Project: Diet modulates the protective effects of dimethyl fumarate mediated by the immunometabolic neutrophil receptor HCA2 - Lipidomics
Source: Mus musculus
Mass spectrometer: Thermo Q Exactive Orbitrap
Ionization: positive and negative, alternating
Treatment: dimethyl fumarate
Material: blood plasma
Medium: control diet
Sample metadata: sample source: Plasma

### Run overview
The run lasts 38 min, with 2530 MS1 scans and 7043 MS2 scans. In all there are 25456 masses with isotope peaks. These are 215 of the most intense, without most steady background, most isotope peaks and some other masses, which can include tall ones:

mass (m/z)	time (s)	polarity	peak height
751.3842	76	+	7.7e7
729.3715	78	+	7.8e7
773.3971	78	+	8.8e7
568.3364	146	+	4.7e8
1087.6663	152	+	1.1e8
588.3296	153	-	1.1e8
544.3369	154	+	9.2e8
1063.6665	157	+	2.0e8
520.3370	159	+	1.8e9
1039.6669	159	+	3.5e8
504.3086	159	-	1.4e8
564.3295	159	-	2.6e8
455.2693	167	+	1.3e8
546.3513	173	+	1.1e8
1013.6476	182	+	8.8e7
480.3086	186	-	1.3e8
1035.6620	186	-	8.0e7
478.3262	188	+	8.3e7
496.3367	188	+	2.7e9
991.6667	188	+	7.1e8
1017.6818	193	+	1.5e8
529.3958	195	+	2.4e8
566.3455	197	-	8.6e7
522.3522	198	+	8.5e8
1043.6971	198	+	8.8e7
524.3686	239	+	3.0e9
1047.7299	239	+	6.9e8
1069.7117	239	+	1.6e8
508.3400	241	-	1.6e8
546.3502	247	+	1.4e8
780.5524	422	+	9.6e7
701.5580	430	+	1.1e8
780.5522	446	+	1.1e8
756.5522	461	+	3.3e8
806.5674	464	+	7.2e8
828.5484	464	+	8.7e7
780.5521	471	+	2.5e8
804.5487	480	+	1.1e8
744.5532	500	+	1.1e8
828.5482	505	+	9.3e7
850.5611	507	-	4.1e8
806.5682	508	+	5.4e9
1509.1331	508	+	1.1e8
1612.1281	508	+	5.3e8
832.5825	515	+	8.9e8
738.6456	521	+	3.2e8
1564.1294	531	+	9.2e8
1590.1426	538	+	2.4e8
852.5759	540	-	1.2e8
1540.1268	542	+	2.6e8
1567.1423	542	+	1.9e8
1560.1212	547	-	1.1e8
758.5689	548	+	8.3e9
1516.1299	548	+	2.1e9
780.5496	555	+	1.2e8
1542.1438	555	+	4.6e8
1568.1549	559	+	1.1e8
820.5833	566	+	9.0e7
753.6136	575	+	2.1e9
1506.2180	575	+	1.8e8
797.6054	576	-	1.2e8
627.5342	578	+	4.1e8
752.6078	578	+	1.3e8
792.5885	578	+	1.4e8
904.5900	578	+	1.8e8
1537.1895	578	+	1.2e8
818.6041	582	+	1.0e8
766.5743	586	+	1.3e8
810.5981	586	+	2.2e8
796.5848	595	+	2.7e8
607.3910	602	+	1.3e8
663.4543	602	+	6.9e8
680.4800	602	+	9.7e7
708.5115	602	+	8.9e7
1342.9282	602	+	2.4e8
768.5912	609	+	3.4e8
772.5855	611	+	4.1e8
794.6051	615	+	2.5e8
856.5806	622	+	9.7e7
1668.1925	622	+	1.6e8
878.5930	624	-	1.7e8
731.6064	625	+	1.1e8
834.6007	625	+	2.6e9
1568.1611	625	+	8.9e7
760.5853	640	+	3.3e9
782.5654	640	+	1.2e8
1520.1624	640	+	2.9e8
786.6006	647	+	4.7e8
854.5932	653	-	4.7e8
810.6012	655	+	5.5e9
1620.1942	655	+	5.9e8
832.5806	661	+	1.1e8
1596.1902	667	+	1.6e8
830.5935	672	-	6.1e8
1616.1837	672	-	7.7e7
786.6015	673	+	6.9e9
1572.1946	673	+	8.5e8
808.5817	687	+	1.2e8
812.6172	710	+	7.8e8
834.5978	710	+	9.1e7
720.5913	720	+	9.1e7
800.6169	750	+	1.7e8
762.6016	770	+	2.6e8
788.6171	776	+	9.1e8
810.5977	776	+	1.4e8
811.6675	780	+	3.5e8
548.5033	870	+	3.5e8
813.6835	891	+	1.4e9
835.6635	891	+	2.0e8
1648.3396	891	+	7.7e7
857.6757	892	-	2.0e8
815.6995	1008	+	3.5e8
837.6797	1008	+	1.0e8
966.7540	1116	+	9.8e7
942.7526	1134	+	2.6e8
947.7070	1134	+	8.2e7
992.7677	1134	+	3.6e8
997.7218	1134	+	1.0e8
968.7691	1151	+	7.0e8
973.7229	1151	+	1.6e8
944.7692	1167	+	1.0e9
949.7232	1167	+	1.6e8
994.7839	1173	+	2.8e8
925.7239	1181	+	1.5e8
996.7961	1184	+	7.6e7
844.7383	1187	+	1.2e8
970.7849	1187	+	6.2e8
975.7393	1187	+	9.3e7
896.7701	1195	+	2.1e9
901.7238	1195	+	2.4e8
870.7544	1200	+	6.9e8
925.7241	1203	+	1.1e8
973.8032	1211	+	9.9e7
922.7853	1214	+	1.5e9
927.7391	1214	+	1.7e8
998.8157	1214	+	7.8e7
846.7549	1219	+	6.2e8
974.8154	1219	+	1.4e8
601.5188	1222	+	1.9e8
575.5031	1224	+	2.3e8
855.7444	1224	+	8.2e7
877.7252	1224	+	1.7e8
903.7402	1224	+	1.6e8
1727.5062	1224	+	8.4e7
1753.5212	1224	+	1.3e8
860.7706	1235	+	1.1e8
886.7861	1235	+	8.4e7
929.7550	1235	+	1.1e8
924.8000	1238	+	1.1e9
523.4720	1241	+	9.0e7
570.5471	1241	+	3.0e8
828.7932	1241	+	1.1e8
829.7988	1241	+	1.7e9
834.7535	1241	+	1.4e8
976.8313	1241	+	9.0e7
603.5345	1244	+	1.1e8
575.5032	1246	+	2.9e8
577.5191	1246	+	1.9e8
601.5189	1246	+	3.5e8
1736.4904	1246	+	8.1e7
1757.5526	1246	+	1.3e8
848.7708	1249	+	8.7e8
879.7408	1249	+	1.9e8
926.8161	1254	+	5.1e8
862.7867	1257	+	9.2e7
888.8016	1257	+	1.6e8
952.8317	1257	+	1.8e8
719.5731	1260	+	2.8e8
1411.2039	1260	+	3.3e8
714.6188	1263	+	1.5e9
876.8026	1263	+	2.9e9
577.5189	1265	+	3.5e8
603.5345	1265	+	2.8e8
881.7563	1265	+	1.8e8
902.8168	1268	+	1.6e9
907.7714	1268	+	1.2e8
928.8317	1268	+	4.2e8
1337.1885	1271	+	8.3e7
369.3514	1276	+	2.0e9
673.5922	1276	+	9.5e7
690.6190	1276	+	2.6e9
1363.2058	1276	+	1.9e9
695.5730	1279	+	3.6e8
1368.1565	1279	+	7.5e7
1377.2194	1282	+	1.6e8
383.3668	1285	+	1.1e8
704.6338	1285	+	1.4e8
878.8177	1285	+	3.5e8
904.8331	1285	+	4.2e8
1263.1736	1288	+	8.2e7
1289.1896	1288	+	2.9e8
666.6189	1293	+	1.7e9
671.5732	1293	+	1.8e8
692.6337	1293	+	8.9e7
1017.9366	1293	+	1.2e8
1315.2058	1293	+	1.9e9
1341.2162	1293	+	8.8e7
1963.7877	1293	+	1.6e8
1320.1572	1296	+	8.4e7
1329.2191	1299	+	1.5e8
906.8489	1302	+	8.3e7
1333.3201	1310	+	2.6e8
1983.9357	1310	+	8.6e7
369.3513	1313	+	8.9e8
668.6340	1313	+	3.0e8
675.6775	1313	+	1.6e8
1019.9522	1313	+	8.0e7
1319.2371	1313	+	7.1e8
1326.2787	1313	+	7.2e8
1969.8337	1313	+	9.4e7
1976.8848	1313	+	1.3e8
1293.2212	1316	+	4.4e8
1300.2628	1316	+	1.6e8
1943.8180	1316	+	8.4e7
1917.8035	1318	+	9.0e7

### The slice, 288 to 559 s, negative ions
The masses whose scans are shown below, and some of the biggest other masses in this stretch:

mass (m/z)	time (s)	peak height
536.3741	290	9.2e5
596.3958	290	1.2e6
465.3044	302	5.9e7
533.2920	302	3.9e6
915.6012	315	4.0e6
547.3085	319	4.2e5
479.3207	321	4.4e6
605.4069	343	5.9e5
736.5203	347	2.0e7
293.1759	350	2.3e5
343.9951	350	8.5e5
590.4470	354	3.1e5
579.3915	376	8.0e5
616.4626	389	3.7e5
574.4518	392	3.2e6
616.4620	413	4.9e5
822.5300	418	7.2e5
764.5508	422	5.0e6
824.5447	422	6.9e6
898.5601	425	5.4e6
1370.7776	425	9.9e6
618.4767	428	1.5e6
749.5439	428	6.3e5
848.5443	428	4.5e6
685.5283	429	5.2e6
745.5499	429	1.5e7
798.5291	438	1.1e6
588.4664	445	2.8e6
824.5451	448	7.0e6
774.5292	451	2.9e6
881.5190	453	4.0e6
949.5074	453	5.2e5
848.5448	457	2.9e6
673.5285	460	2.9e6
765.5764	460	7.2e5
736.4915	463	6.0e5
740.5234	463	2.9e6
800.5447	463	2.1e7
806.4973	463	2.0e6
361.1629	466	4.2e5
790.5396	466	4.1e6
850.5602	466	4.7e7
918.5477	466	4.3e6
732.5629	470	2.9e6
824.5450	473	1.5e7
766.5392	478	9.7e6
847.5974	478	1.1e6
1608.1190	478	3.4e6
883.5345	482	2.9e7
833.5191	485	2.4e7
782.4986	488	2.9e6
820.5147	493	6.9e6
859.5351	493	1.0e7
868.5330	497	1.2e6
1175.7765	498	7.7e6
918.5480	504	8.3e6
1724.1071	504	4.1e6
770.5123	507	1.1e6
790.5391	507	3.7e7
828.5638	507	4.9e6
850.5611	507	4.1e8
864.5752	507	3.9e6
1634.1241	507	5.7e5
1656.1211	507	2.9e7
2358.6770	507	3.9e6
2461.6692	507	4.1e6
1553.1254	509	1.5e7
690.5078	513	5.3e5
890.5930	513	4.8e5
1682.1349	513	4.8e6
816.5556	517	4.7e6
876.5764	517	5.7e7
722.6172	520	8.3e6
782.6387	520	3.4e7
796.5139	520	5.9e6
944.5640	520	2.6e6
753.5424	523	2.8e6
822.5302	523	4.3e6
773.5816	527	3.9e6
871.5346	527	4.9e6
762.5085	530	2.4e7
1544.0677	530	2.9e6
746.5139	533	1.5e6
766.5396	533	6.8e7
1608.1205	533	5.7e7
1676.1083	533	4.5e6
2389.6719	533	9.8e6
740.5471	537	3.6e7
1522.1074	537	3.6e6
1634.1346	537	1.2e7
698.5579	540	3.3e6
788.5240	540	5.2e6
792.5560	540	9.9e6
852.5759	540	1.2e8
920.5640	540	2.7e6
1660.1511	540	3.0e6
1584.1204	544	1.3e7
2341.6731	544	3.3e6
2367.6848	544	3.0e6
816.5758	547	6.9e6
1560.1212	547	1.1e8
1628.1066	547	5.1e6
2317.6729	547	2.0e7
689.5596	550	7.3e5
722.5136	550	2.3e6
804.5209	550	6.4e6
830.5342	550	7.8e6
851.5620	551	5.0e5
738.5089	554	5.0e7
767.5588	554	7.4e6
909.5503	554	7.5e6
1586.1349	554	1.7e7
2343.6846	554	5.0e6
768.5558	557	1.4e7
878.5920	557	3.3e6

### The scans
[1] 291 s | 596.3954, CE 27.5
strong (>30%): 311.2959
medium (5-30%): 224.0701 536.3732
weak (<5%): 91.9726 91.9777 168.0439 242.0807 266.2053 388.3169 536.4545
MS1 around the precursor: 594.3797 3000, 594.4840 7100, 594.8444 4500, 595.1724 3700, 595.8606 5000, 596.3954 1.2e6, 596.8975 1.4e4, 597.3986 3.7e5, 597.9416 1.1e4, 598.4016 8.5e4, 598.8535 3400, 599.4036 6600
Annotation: lysophosphatidylcholine; LPC 20:0; C28H58NO7P; [M+HCOO]-.
Peak assignments:
- 224.0701: C7H15NO5P-
- 311.2959: C20H39O2-
- 536.3732: C27H55NO7P-

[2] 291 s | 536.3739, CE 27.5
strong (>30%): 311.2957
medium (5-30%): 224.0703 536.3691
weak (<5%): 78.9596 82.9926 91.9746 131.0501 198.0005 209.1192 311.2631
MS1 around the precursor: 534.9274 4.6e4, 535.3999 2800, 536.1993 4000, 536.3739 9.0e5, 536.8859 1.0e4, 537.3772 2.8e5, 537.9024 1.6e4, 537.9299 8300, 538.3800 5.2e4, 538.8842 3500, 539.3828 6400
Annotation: Elutes with scan 1, whose fragments include this mass, so it may be a piece broken off in the ion source. From this scan alone: Likely formula C27H56NO7P ([M-H]-, ion C27H55NO7P-). (p = 0.97).
Peak assignments:
- 224.0703: C7H15NO5P-
- 311.2957: C20H39O2-
- 536.3691: precursor
Candidates, with the chance of each:
- CCCCCCCCCCCCCCCCCCCC(=O)OCC(O)COP(=O)(O)OCCN(C)C as [M-H]-, p=48%
- CCCCCCCCCCCCCCCCCCOC(=O)CC(O)COP(=O)(O)OCC[N+](C)(C)C as [M-H]-, p=4%
- none of these, p=48%

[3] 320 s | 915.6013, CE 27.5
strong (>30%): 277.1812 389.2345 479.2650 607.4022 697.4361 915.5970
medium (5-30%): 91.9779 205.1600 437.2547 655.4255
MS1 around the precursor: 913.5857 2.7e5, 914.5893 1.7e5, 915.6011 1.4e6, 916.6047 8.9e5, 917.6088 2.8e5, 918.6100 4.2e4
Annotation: Likely formula C56H84O10 ([M-H]-, ion C56H83O10-). (p = 0.96). Likely class: Benzene and substituted derivatives.
Peak assignments:
- 205.1600: C14H21O-
- 277.1812: C17H25O3-
- 389.2345: C23H33O5-
- 437.2547: C24H37O7-
- 479.2650: C26H39O8-
- 607.4022: C38H55O6-
- 655.4255: C39H59O8-
- 697.4361: C41H61O9-
- 915.5970: precursor
Candidates for C56H84O10 [M-H]-, with the chance of each:
- CC(C)(C)c1cc(CCC(=O)OCC(CO)(COC(=O)CCc2cc(C(C)(C)C)c(O)c(C(C)(C)C)c2)COC(=O)CCc2cc(C(C)(C)C)c(O)c(C(C)(C)C)c2)cc(C(C)(C)C)c1O, p=56%
- none of these, p=44%

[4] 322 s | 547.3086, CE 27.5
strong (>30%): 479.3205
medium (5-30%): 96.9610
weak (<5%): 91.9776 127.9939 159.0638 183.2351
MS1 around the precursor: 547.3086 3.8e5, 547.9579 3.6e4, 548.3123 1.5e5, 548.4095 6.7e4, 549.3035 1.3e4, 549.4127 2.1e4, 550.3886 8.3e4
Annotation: Best ion formula, uncertain: C29H48NaO6S-. This ion alone may not settle the call. (p = 0.56).
Peak assignments:
- 96.9610: HO4S-

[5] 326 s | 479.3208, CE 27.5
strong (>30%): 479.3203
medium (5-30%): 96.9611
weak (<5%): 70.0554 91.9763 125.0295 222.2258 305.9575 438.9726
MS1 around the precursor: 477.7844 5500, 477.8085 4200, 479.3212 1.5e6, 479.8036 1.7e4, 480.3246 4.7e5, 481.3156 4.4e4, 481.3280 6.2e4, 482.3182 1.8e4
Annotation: [M-H]- of C28H48O4S; probably CC(C)C(C)CCC(C)C1CCC2C3CC=C4CC(OS(=O)(=O)O)CCC4(C)C3CCC12C or a near isomer. (p = 0.72).
Peak assignments:
- 96.9611: HO4S-
- 479.3203: precursor
Candidates for C28H48O4S [M-H]-, with the chance of each:
- CC(C)C(C)CCC(C)C1CCC2C3CC=C4CC(OS(=O)(=O)O)CCC4(C)C3CCC12C, p=13%
- CC(C)CCCC(C)C1CCC2C1(C)CCC1C3(C)CCC(OS(=O)(=O)O)CC3=CCC12C, p=7%
- CC1CCC2(C)C(=CCC3C2CCC2(C)C(C(C)CCC(OS(=O)(=O)O)C(C)C)CCC32)C1, p=6%
- C=C(CCC(C)C1CCC2C3CCC4CC(OS(=O)(=O)O)CCC4(C)C3CCC12C)C(C)C, p=5%
- none of these, p=69%

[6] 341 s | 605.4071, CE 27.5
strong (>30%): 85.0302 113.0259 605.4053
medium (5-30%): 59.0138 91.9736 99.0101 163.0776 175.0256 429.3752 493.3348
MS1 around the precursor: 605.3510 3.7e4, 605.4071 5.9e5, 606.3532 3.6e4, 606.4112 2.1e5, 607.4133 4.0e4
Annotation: Likely formula C35H58O8 ([M-H]-, ion C35H57O8-). (p = 0.86).
Peak assignments:
- 59.0138: C2H3O2-
- 85.0302: C4H5O2-
- 99.0101: C4H3O3-
- 113.0259: C5H5O3-
- 163.0776: C10H11O2-
- 175.0256: C6H7O6-
- 429.3752: C29H49O2-
- 493.3348: C32H45O4-
- 605.4053: precursor
Candidates for C35H58O8 [M-H]-, with the chance of each:
- Cc1c(C)c2c(c(C)c1OC1OC(C(=O)O)C(O)C(O)C1O)CCC(C)(CCCC(C)CCCC(C)CCCC(C)C)O2 (in silico), p=17%
- none of these, p=83%

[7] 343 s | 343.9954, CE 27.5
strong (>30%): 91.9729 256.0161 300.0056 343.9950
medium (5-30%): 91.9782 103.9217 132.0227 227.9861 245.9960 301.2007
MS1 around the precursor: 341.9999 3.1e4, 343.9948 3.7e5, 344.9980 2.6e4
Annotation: Mass differences fit CO2 to 300.0056. Ranked ion formulas (unconfirmed): C7H11N3O9PS-, score 0.17. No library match.

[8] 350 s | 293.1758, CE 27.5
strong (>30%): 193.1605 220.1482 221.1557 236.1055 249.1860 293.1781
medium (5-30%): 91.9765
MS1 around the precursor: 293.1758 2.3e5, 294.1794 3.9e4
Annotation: [M-H]- of C17H26O4; probably CC(C)(C)C1=CC(O)(CCC(=O)O)C=C(C(C)(C)C)C1=O or a near isomer. (p = 0.80).
Peak assignments:
- 193.1605: C13H21O-
- 220.1482: C14H20O2-•
- 221.1557: C14H21O2-
- 236.1055: C13H16O4-•
- 249.1860: C16H25O2-
- 293.1781: precursor
Candidates for C17H26O4 [M-H]-, with the chance of each:
- CC(C)(C)C1=CC(O)(CCC(=O)O)C=C(C(C)(C)C)C1=O, p=43%
- none of these, p=57%

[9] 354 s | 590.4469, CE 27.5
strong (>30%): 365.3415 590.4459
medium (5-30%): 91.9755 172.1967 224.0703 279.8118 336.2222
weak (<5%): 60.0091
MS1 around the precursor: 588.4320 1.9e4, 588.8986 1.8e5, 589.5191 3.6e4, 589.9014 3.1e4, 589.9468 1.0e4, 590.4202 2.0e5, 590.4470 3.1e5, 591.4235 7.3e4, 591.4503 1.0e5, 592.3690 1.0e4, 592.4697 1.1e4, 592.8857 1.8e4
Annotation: Ranked ion formulas (unconfirmed): C32H64NO6S-, score 0.28. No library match.

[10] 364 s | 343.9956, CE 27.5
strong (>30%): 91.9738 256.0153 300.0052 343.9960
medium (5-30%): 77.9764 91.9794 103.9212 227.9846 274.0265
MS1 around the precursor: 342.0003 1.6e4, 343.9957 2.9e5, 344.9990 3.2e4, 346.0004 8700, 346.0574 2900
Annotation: Mass differences fit CO2 to 300.0052. Ranked ion formulas (unconfirmed): C7H11N3O9PS-, score 0.19. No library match.

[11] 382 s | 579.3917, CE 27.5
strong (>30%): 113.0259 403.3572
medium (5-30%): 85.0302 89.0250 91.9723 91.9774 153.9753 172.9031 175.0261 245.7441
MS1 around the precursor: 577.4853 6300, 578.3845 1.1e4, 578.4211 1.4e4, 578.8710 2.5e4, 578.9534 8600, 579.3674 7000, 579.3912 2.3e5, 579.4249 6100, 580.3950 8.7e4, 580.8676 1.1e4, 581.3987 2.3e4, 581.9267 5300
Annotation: Likely formula C33H56O8 ([M-H]-, ion C33H55O8-). (p = 0.88).
Peak assignments:
- 85.0302: C4H5O2-
- 89.0250: C3H5O3-
- 113.0259: C5H5O3-
- 175.0261: C6H7O6-
- 403.3572: C27H47O2-
Candidates for C33H56O8 [M-H]-, with the chance of each:
- CCCCCCCCCCCCCCCCCCCCCc1cc(O)cc(OC2OC(C(=O)O)C(O)C(O)C2O)c1 (in silico), p=19%
- none of these, p=81%

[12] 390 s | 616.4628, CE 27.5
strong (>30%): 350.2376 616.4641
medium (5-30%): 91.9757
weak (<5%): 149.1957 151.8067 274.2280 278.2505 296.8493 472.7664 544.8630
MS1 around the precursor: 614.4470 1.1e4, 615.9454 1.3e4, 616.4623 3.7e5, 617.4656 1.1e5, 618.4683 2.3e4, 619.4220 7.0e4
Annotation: Ranked ion formulas (unconfirmed): C34H66NO6S-, score 0.13. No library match.

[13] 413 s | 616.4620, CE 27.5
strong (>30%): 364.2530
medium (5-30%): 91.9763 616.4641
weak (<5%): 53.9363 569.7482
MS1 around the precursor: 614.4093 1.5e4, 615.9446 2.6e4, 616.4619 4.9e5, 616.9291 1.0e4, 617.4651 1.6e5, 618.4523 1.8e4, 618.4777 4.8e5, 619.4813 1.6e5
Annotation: Best ion formula, uncertain: C34H66NO6S-. (p = 0.59).
Peak assignments:
- 364.2530: C18H38NO4S-
- 616.4641: precursor
Candidates for C34H67NO6S [M-H]-, with the chance of each:
- Flavocristamide A, CC(C)CCCCCCCCCC=CC(O)C(CS(=O)(=O)O)NC(=O)CC(O)CCCCCCCCCCCC(C)C, p=24%
- none of these, p=76%

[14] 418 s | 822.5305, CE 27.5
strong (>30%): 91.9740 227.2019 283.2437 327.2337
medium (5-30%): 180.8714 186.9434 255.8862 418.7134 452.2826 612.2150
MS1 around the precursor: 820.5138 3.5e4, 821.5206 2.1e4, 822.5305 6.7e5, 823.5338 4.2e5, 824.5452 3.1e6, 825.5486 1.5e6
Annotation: Likely formula C44H76NO8P ([M+HCOO]-, ion C45H77NO10P-). (p = 0.90).
Peak assignments:
- 227.2019: C14H27O2-
- 283.2437: C21H31-

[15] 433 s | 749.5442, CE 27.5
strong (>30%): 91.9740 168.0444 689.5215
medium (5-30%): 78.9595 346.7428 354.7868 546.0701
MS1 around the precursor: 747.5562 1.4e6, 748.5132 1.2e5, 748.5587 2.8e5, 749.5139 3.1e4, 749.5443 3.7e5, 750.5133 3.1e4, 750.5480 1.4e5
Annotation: Probably SM 33:1;O3, C38H77N2O7P, as [M+HCOO]-. (p = 0.84).
Peak assignments:
- 78.9595: O3P-
- 168.0444: C4H11NO4P-
- 689.5215: C37H74N2O7P-

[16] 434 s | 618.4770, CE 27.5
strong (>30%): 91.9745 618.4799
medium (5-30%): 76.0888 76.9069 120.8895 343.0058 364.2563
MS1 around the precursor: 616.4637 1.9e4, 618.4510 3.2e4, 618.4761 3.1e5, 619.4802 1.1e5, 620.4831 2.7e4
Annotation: Small ions: 76.0888 C2H10N3-. Ranked ion formulas (unconfirmed): C34H68NO6S-, score 0.09. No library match.

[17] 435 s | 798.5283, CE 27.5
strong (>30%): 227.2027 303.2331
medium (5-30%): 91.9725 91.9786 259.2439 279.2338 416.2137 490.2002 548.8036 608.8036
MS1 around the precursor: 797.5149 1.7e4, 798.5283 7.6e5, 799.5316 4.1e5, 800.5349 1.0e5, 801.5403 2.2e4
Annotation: Probably PC 34:4, C42H76NO8P, as [M+HCOO]-. (p = 0.89).
Peak assignments:
- 227.2027: C14H27O2-
- 259.2439: C19H31-
- 279.2338: C18H31O2-
- 303.2331: C20H31O2-

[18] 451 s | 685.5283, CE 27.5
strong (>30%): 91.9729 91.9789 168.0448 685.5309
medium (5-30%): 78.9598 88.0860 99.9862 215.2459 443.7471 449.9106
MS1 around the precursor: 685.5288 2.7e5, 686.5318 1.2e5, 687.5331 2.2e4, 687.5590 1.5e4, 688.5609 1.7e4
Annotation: Likely formula C38H75N2O6P ([M-H]-, ion C38H74N2O6P-).

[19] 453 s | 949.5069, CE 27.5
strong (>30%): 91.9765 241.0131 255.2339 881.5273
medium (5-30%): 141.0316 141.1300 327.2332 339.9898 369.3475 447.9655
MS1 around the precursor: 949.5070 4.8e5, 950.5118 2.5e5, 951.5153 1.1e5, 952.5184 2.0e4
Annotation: Best ion formula, uncertain: C48H79NaO15P-. This ion alone may not settle the call. (p = 0.66).
Peak assignments:
- 141.1300: C9H17O-
- 255.2339: C16H31O2-

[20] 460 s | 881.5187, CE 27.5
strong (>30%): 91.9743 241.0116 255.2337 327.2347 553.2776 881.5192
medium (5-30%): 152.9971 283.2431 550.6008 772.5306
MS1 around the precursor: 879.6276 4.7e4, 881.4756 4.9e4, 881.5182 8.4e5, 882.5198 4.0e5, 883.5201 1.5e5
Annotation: [M-H]- of PI 16:0_22:6, C47H79O13P (rule-based lipid annotation).
Peak assignments:
- 152.9971: C3H6O5P-
- 241.0116: C6H10O8P-
- 255.2337: C16H31O2-
- 283.2431: C21H31-
- 327.2347: C22H31O2-
- 553.2776: C25H46O11P-
- 881.5192: precursor

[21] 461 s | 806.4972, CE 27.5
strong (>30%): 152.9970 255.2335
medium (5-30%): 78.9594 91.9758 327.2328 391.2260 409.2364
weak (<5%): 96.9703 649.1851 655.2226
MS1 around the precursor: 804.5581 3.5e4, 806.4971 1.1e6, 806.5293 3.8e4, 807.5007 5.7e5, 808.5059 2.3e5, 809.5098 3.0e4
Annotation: A weak lead: PS 38:6, C44H74NO10P, [M-H]-. (p = 0.63).
Peak assignments:
- 78.9594: O3P-
- 96.9703: H2O4P-
- 152.9970: C3H6O5P-
- 255.2335: C16H31O2-
- 391.2260: C19H36O6P-
- 409.2364: C19H38O7P-

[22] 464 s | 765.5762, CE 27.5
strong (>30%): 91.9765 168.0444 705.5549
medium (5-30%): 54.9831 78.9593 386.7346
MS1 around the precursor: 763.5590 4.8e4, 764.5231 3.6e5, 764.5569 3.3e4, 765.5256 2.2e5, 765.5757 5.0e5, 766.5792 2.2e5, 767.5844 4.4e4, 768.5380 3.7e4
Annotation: Probably SM 34:0;O3, C39H81N2O7P, as [M+HCOO]-. (p = 0.87).
Peak assignments:
- 78.9593: O3P-
- 168.0444: C4H11NO4P-
- 705.5549: C38H78N2O7P-

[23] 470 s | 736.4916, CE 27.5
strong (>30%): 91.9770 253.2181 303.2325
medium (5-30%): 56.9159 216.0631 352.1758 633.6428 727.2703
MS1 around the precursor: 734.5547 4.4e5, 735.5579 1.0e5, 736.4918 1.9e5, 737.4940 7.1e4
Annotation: Likely formula C41H72NO8P ([M-H]-, ion C41H71NO8P-).

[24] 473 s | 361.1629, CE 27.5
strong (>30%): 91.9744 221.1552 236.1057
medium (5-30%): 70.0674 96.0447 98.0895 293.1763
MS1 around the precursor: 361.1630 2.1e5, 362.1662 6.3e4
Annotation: Small ions: 70.0674 C4H8N-. Ranked ion formulas (unconfirmed): C20H25O6-, score 0.22. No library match.

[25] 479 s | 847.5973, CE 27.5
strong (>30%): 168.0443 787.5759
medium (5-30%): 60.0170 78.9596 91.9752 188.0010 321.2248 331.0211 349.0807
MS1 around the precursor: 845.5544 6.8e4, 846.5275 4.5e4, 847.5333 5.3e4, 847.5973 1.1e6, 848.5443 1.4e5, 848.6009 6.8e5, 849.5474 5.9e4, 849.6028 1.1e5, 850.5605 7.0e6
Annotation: Probably SM 42:7;O2, C47H83N2O6P, as [M+HCOO]-. (p = 0.90).
Peak assignments:
- 78.9596: O3P-
- 168.0443: C4H11NO4P-
- 321.2248: C23H29O-
- 787.5759: C46H80N2O6P-

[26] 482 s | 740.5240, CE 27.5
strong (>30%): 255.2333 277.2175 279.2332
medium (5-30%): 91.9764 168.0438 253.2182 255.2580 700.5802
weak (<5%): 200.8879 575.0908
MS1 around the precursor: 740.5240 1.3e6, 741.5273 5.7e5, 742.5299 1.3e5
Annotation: Likely formula C41H76NO8P ([M-H]-, ion C41H75NO8P-). (p = 0.90). Likely class: Glycerophospholipids.
Peak assignments:
- 168.0438: C4H11NO4P-
- 253.2182: C16H29O2-
- 255.2333: C16H31O2-
- 277.2175: C18H29O2-
- 279.2332: C18H31O2-
Candidates for C41H76NO8P [M-H]-, with the chance of each:
- CCC=CCC=CCC=CCCCCCCCC(=O)OCC(COP(=O)(O)OCCN(C)C)OC(=O)CCCCCCCCCCCCCCC, p=19%
- CCC=CCC=CCC=CCCCCCCCC(=O)OC(COC(=O)CCCCCCCCCCCCCCC)COP(=O)(O)OCCN(C)C, p=18%
- none of these, p=63%

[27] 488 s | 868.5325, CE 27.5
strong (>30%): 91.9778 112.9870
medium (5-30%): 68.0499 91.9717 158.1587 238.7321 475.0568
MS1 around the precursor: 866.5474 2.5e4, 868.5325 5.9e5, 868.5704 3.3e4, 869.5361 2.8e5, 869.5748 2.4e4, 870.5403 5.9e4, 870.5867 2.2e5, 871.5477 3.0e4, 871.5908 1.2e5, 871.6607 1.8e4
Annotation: Best ion formula, uncertain: C46H79NO12P-. This ion alone may not settle the call.

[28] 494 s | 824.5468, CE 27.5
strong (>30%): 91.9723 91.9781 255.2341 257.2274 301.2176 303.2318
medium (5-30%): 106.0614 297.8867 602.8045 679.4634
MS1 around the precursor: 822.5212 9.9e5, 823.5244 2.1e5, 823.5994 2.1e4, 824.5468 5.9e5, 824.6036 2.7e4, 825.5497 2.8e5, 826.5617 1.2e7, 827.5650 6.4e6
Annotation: Ion formula C45H79NO10P-; adduct and structure open. A better scan would help confirm this. (p = 0.90).
Peak assignments:
- 255.2341: C16H31O2-
- 257.2274: C19H29-
- 301.2176: C20H29O2-
- 303.2318: C20H31O2-
- 679.4634: C42H63O7-

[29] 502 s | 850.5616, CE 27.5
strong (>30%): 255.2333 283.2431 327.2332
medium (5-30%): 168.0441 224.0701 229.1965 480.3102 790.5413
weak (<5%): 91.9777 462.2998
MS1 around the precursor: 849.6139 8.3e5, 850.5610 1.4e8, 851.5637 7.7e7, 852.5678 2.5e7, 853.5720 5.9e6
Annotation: PC 16:0_22:6, C46H80NO8P, [M+HCOO]-; phosphatidylcholine by its class-specific fragments. Double-bond positions are not determined.
Peak assignments:
- 168.0441: C4H11NO4P-
- 224.0701: C7H15NO5P-
- 229.1965: C17H25-
- 255.2333: C16H31O2-
- 283.2431: C21H31-
- 790.5413: C45H77NO8P-

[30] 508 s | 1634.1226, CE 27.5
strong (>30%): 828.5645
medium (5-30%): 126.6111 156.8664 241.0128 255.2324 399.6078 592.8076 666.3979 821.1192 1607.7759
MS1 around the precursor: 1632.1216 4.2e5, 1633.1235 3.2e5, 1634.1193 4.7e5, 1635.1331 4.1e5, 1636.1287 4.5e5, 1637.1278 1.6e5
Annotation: Best ion formula, uncertain: C94H159N2O16P2-. This ion alone may not settle the call. Much of the strong signal is not assigned to this ion.

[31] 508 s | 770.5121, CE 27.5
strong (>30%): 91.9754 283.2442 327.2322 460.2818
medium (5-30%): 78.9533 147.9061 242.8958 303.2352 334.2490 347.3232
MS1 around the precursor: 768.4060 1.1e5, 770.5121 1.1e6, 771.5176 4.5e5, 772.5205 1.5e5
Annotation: Likely formula C45H74NO7P ([M-H]-, ion C45H73NO7P-). (p = 0.80).
Peak assignments:
- 283.2442: C21H31-
- 303.2352: C20H31O2-
- 460.2818: C23H43NO6P-

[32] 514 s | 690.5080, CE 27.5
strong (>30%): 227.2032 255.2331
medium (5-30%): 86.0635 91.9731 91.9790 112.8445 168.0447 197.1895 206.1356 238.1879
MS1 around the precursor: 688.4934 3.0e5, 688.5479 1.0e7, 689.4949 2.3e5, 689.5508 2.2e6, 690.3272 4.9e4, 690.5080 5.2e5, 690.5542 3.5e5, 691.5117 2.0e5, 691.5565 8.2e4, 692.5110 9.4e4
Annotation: Likely formula C37H74NO8P ([M-H]-, ion C37H73NO8P-). (p = 0.84). Likely class: Glycerophospholipids.
Peak assignments:
- 168.0447: C4H11NO4P-
- 227.2032: C14H27O2-
- 255.2331: C16H31O2-

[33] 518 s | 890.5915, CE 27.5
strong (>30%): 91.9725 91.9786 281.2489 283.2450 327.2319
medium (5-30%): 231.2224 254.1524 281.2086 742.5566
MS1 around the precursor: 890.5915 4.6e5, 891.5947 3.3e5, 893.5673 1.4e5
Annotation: Ion formula C50H85NO10P-; adduct and structure open. (p = 0.91). Likely class: Glycerophospholipids.
Peak assignments:
- 254.1524: C10H25NO4P-
- 281.2489: C18H33O2-
- 283.2450: C21H31-
- 742.5566: C45H77NO5P-

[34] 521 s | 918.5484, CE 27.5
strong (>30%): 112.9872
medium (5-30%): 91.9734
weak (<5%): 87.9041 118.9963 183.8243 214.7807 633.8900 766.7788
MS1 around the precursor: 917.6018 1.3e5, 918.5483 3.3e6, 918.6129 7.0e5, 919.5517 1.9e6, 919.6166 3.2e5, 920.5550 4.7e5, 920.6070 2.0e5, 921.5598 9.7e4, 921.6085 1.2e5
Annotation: This mass peaks at the same time as that of scan 29, and the two masses fit one molecule, C46H80NO8P, as [M+HCOO]- there and [M+HCOO+HCOONa]- here. So this ion is probably C48H82NNaO12P-.
Peak assignments:
- 112.9872: C2H2NaO4-

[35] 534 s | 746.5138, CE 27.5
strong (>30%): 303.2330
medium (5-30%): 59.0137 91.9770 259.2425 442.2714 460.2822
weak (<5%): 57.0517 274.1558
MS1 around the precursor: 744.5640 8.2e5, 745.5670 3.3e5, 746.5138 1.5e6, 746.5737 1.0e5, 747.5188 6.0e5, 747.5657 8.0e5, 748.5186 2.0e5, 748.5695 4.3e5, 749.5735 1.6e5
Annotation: Likely formula C43H74NO7P ([M-H]-, ion C43H73NO7P-). (p = 0.87). Likely class: Glycerophospholipids.
Peak assignments:
- 59.0137: C2H3O2-
- 259.2425: C19H31-
- 303.2330: C20H31O2-
- 442.2714: C23H41NO5P-
- 460.2822: C23H43NO6P-

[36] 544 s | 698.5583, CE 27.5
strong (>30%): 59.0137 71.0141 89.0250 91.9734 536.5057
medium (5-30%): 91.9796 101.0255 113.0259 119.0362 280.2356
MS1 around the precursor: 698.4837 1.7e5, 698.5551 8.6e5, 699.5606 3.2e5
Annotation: Ion formula C40H76NO8-; adduct and structure open. (p = 0.96).
Peak assignments:
- 59.0137: C2H3O2-
- 71.0141: C3H3O2-
- 89.0250: C3H5O3-
- 101.0255: C4H5O3-
- 113.0259: C5H5O3-
- 119.0362: C4H7O4-
- 536.5057: C34H66NO3-

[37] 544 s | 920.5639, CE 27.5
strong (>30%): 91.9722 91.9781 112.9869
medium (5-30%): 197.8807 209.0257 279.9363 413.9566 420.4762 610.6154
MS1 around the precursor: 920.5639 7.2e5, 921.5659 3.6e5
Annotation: Ion formula C48H84NNaO12P-; adduct and structure open. This ion alone may not settle the call.

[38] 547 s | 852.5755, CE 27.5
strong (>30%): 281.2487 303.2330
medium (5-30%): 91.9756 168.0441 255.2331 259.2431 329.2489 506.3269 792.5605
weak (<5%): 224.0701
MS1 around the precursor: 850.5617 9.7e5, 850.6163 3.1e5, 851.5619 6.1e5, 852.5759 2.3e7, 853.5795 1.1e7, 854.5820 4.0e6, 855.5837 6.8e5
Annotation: The fragments point to phosphatidylcholine: PC 18:1_20:4, C46H82NO8P, [M+HCOO]-.
Peak assignments:
- 168.0441: C4H11NO4P-
- 224.0701: C7H15NO5P-
- 255.2331: C16H31O2-
- 259.2431: C19H31-
- 281.2487: C18H33O2-
- 303.2330: C20H31O2-
- 329.2489: C22H33O2-
- 506.3269: C25H49NO7P-
- 792.5605: C45H79NO8P-

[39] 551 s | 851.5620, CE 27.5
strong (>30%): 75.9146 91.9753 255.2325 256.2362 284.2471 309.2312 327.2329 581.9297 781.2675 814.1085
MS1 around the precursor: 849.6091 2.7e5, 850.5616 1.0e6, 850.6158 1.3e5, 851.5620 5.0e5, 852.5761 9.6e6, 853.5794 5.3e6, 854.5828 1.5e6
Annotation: Best ion formula, uncertain: C47H81NO10P-. The selected precursor is its M+1 isotope peak.

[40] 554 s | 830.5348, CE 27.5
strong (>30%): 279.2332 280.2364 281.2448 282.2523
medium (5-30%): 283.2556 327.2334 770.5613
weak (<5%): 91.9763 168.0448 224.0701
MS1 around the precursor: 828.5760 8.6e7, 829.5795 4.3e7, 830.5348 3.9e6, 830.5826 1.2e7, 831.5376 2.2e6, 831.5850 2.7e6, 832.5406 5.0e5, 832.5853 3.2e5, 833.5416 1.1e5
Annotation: Best ion formula, uncertain: C47H77NO9P-. This ion alone may not settle the call. Much of the strong signal is not assigned to this ion. The spectrum may be mixed.

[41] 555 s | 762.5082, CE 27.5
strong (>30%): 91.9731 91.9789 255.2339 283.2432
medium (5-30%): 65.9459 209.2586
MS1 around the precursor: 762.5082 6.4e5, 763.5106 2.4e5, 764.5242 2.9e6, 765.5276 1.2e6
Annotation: Probably PE 38:6, C43H74NO8P, as [M-H]-. Much of the strong signal is not assigned to this ion.

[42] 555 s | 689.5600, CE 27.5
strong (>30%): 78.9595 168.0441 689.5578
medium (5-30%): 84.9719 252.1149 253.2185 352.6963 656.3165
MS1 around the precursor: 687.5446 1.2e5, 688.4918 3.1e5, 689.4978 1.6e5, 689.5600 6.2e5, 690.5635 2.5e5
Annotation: Best ion formula, uncertain: C38H78N2O6P-. (p = 0.61).
Peak assignments:
- 78.9595: O3P-
- 168.0441: C4H11NO4P-
- 253.2185: C16H29O2-
- 689.5578: precursor
Candidates for C38H79N2O6P [M-H]-, with the chance of each:
- CCCCCCCCCCCCCCCC(=O)NC(COP(=O)(O)OCCN(C)C)C(O)CCCCCCCCCCCCCCC, p=10%
- none of these, p=90%

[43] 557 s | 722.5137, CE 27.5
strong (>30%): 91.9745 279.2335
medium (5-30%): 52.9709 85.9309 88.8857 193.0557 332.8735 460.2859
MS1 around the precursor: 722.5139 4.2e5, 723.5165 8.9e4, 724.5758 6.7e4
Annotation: Likely formula C41H74NO7P ([M-H]-, ion C41H73NO7P-). (p = 0.72).
Peak assignments:
- 279.2335: C18H31O2-
- 460.2859: C23H43NO6P-

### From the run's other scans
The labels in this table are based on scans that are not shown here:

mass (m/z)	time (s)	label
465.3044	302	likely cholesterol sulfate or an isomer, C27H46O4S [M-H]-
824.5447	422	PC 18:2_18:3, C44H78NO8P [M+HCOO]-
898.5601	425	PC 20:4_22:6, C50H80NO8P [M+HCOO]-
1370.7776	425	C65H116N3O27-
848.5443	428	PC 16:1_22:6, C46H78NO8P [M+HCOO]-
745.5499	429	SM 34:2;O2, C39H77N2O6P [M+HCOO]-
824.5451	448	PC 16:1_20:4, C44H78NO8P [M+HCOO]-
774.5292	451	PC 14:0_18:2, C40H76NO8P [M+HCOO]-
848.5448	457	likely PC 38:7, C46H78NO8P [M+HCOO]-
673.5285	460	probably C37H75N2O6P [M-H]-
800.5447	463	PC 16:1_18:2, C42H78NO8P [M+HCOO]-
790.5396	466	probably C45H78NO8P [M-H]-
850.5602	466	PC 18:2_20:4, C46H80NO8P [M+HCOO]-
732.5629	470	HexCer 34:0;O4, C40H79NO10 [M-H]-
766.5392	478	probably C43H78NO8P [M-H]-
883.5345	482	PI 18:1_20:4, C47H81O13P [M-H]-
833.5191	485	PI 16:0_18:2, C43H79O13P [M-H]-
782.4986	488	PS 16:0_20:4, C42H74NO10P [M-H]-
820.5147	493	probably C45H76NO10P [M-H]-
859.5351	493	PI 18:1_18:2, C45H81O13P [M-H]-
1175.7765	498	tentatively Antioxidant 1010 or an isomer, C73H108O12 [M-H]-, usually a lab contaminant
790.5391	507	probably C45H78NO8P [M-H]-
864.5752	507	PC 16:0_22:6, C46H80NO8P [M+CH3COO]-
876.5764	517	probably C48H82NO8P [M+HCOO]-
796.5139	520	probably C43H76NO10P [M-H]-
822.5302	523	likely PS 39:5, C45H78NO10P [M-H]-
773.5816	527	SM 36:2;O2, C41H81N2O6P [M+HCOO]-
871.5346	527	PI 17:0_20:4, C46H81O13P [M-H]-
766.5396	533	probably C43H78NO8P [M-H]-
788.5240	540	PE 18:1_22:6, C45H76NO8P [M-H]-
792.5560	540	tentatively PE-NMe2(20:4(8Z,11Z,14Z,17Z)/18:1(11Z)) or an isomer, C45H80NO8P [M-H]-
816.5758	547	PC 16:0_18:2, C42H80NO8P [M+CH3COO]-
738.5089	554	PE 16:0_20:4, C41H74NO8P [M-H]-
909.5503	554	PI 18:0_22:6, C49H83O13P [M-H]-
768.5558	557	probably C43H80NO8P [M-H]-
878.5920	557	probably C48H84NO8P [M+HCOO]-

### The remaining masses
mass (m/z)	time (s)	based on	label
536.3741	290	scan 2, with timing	C27H55NO7P-, probably an in-source fragment of the molecule that gives 596.3958 (LPC 20:0)
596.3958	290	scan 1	LPC 20:0, C28H58NO7P [M+HCOO]-
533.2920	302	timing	probably [M-H+HCOONa]- of the molecule that gives 465.3044 (likely cholesterol sulfate or an isomer)
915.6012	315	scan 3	probably C56H84O10 [M-H]-
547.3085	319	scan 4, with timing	probably [M-H+HCOONa]- of the molecule that gives 479.3207 (C28H48O4S)
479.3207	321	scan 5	likely CC(C)C(C)CCC(C)C1CCC2C3CC=C4CC(OS(=O)(=O)O)CCC4(C)C3CCC12C or an isomer, C28H48O4S [M-H]-
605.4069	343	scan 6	probably C35H58O8 [M-H]-
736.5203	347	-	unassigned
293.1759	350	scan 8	likely CC(C)(C)C1=CC(O)(CCC(=O)O)C=C(C(C)(C)C)C1=O or an isomer, C17H26O4 [M-H]-, usually a lab contaminant
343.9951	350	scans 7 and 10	unassigned
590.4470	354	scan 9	unassigned
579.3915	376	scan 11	probably C33H56O8 [M-H]-
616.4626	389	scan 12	unassigned
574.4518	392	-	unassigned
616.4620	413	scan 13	tentatively C34H66NO6S-
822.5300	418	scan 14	probably C44H76NO8P [M+HCOO]-
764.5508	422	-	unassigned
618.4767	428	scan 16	unassigned
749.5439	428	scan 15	likely SM 33:1;O3, C38H77N2O7P [M+HCOO]-
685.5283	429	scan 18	probably C38H75N2O6P [M-H]-
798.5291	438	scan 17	likely PC 34:4, C42H76NO8P [M+HCOO]-
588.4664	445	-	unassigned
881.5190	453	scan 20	PI 16:0_22:6, C47H79O13P [M-H]-
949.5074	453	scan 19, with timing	probably [M-H+HCOONa]- of the molecule that gives 881.5190 (PI 16:0_22:6)
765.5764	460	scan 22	likely SM 34:0;O3, C39H81N2O7P [M+HCOO]-
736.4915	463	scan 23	probably C41H72NO8P [M-H]-
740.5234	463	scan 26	probably C41H76NO8P [M-H]-
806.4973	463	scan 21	tentatively PS 38:6, C44H74NO10P [M-H]-
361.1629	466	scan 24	unassigned
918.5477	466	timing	probably [M+HCOO+HCOONa]- of the molecule that gives 850.5602 (PC 18:2_20:4)
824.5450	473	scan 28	probably C45H79NO10P-
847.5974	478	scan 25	likely SM 42:7;O2, C47H83N2O6P [M+HCOO]-
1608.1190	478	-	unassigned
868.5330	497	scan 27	tentatively C46H79NO12P-
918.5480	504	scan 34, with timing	probably [M+HCOO+HCOONa]- of the molecule that gives 850.5611 (PC 16:0_22:6)
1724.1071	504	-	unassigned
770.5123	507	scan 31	probably C45H74NO7P [M-H]-
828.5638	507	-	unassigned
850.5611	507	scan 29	PC 16:0_22:6, C46H80NO8P [M+HCOO]-
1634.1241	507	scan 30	tentatively C94H159N2O16P2- (the spectrum may be mixed)
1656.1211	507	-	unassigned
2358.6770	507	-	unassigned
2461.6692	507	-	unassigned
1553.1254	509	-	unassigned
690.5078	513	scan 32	probably C37H74NO8P [M-H]-
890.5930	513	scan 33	C50H85NO10P-
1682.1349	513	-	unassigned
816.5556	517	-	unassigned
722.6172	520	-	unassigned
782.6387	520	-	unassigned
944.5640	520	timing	probably [M+HCOO+HCOONa]- of the molecule that gives 876.5764 (C48H82NO8P)
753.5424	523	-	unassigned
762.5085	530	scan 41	likely PE 38:6, C43H74NO8P [M-H]- (the spectrum may be mixed)
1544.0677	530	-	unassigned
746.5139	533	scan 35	probably C43H74NO7P [M-H]-
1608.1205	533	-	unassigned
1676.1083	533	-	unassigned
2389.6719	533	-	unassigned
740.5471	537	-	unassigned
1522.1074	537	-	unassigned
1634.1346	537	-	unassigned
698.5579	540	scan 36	C40H76NO8-
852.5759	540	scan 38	PC 18:1_20:4, C46H82NO8P [M+HCOO]-
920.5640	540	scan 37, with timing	probably [M+HCOO+HCOONa]- of the molecule that gives 852.5759 (PC 18:1_20:4)
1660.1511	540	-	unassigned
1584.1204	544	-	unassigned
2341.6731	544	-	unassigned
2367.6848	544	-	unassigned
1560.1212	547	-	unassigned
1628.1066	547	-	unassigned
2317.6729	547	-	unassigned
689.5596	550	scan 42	tentatively C38H78N2O6P-
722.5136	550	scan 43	probably C41H74NO7P [M-H]-
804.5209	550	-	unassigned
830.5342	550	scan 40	tentatively C47H77NO9P- (the spectrum may be mixed)
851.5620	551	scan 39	perhaps an isotope peak of C47H81NO10P-
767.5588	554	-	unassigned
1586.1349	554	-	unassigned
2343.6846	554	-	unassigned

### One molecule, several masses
- At 290 s, 2 masses probably come from one molecule, LPC 20:0 (C28H58NO7P): 596.3958 [M+HCOO]- and 536.3741 fragment.
- At 302 s, 2 masses probably come from one molecule, likely cholesterol sulfate or an isomer (C27H46O4S): 465.3044 [M-H]- and 533.2920 [M-H+HCOONa]-.
- At 321 s, 2 masses probably come from one molecule, likely CC(C)C(C)CCC(C)C1CCC2C3CC=C4CC(OS(=O)(=O)O)CCC4(C)C3CCC12C or an isomer (C28H48O4S): 479.3207 [M-H]- and 547.3085 [M-H+HCOONa]-.
- At 453 s, 2 masses probably come from one molecule, PI 16:0_22:6 (C47H79O13P): 881.5190 [M-H]- and 949.5074 [M-H+HCOONa]-.
- At 466 s, 2 masses probably come from one molecule, PC 18:2_20:4 (C46H80NO8P): 850.5602 [M+HCOO]- and 918.5477 [M+HCOO+HCOONa]-.
- At 507 s, 2 masses probably come from one molecule, PC 16:0_22:6 (C46H80NO8P): 850.5611 [M+HCOO]- and 918.5480 [M+HCOO+HCOONa]-.
- At 517 s, 2 masses probably come from one molecule, C48H82NO8P: 876.5764 [M+HCOO]- and 944.5640 [M+HCOO+HCOONa]-.
- At 540 s, 2 masses probably come from one molecule, PC 18:1_20:4 (C46H82NO8P): 852.5759 [M+HCOO]- and 920.5640 [M+HCOO+HCOONa]-.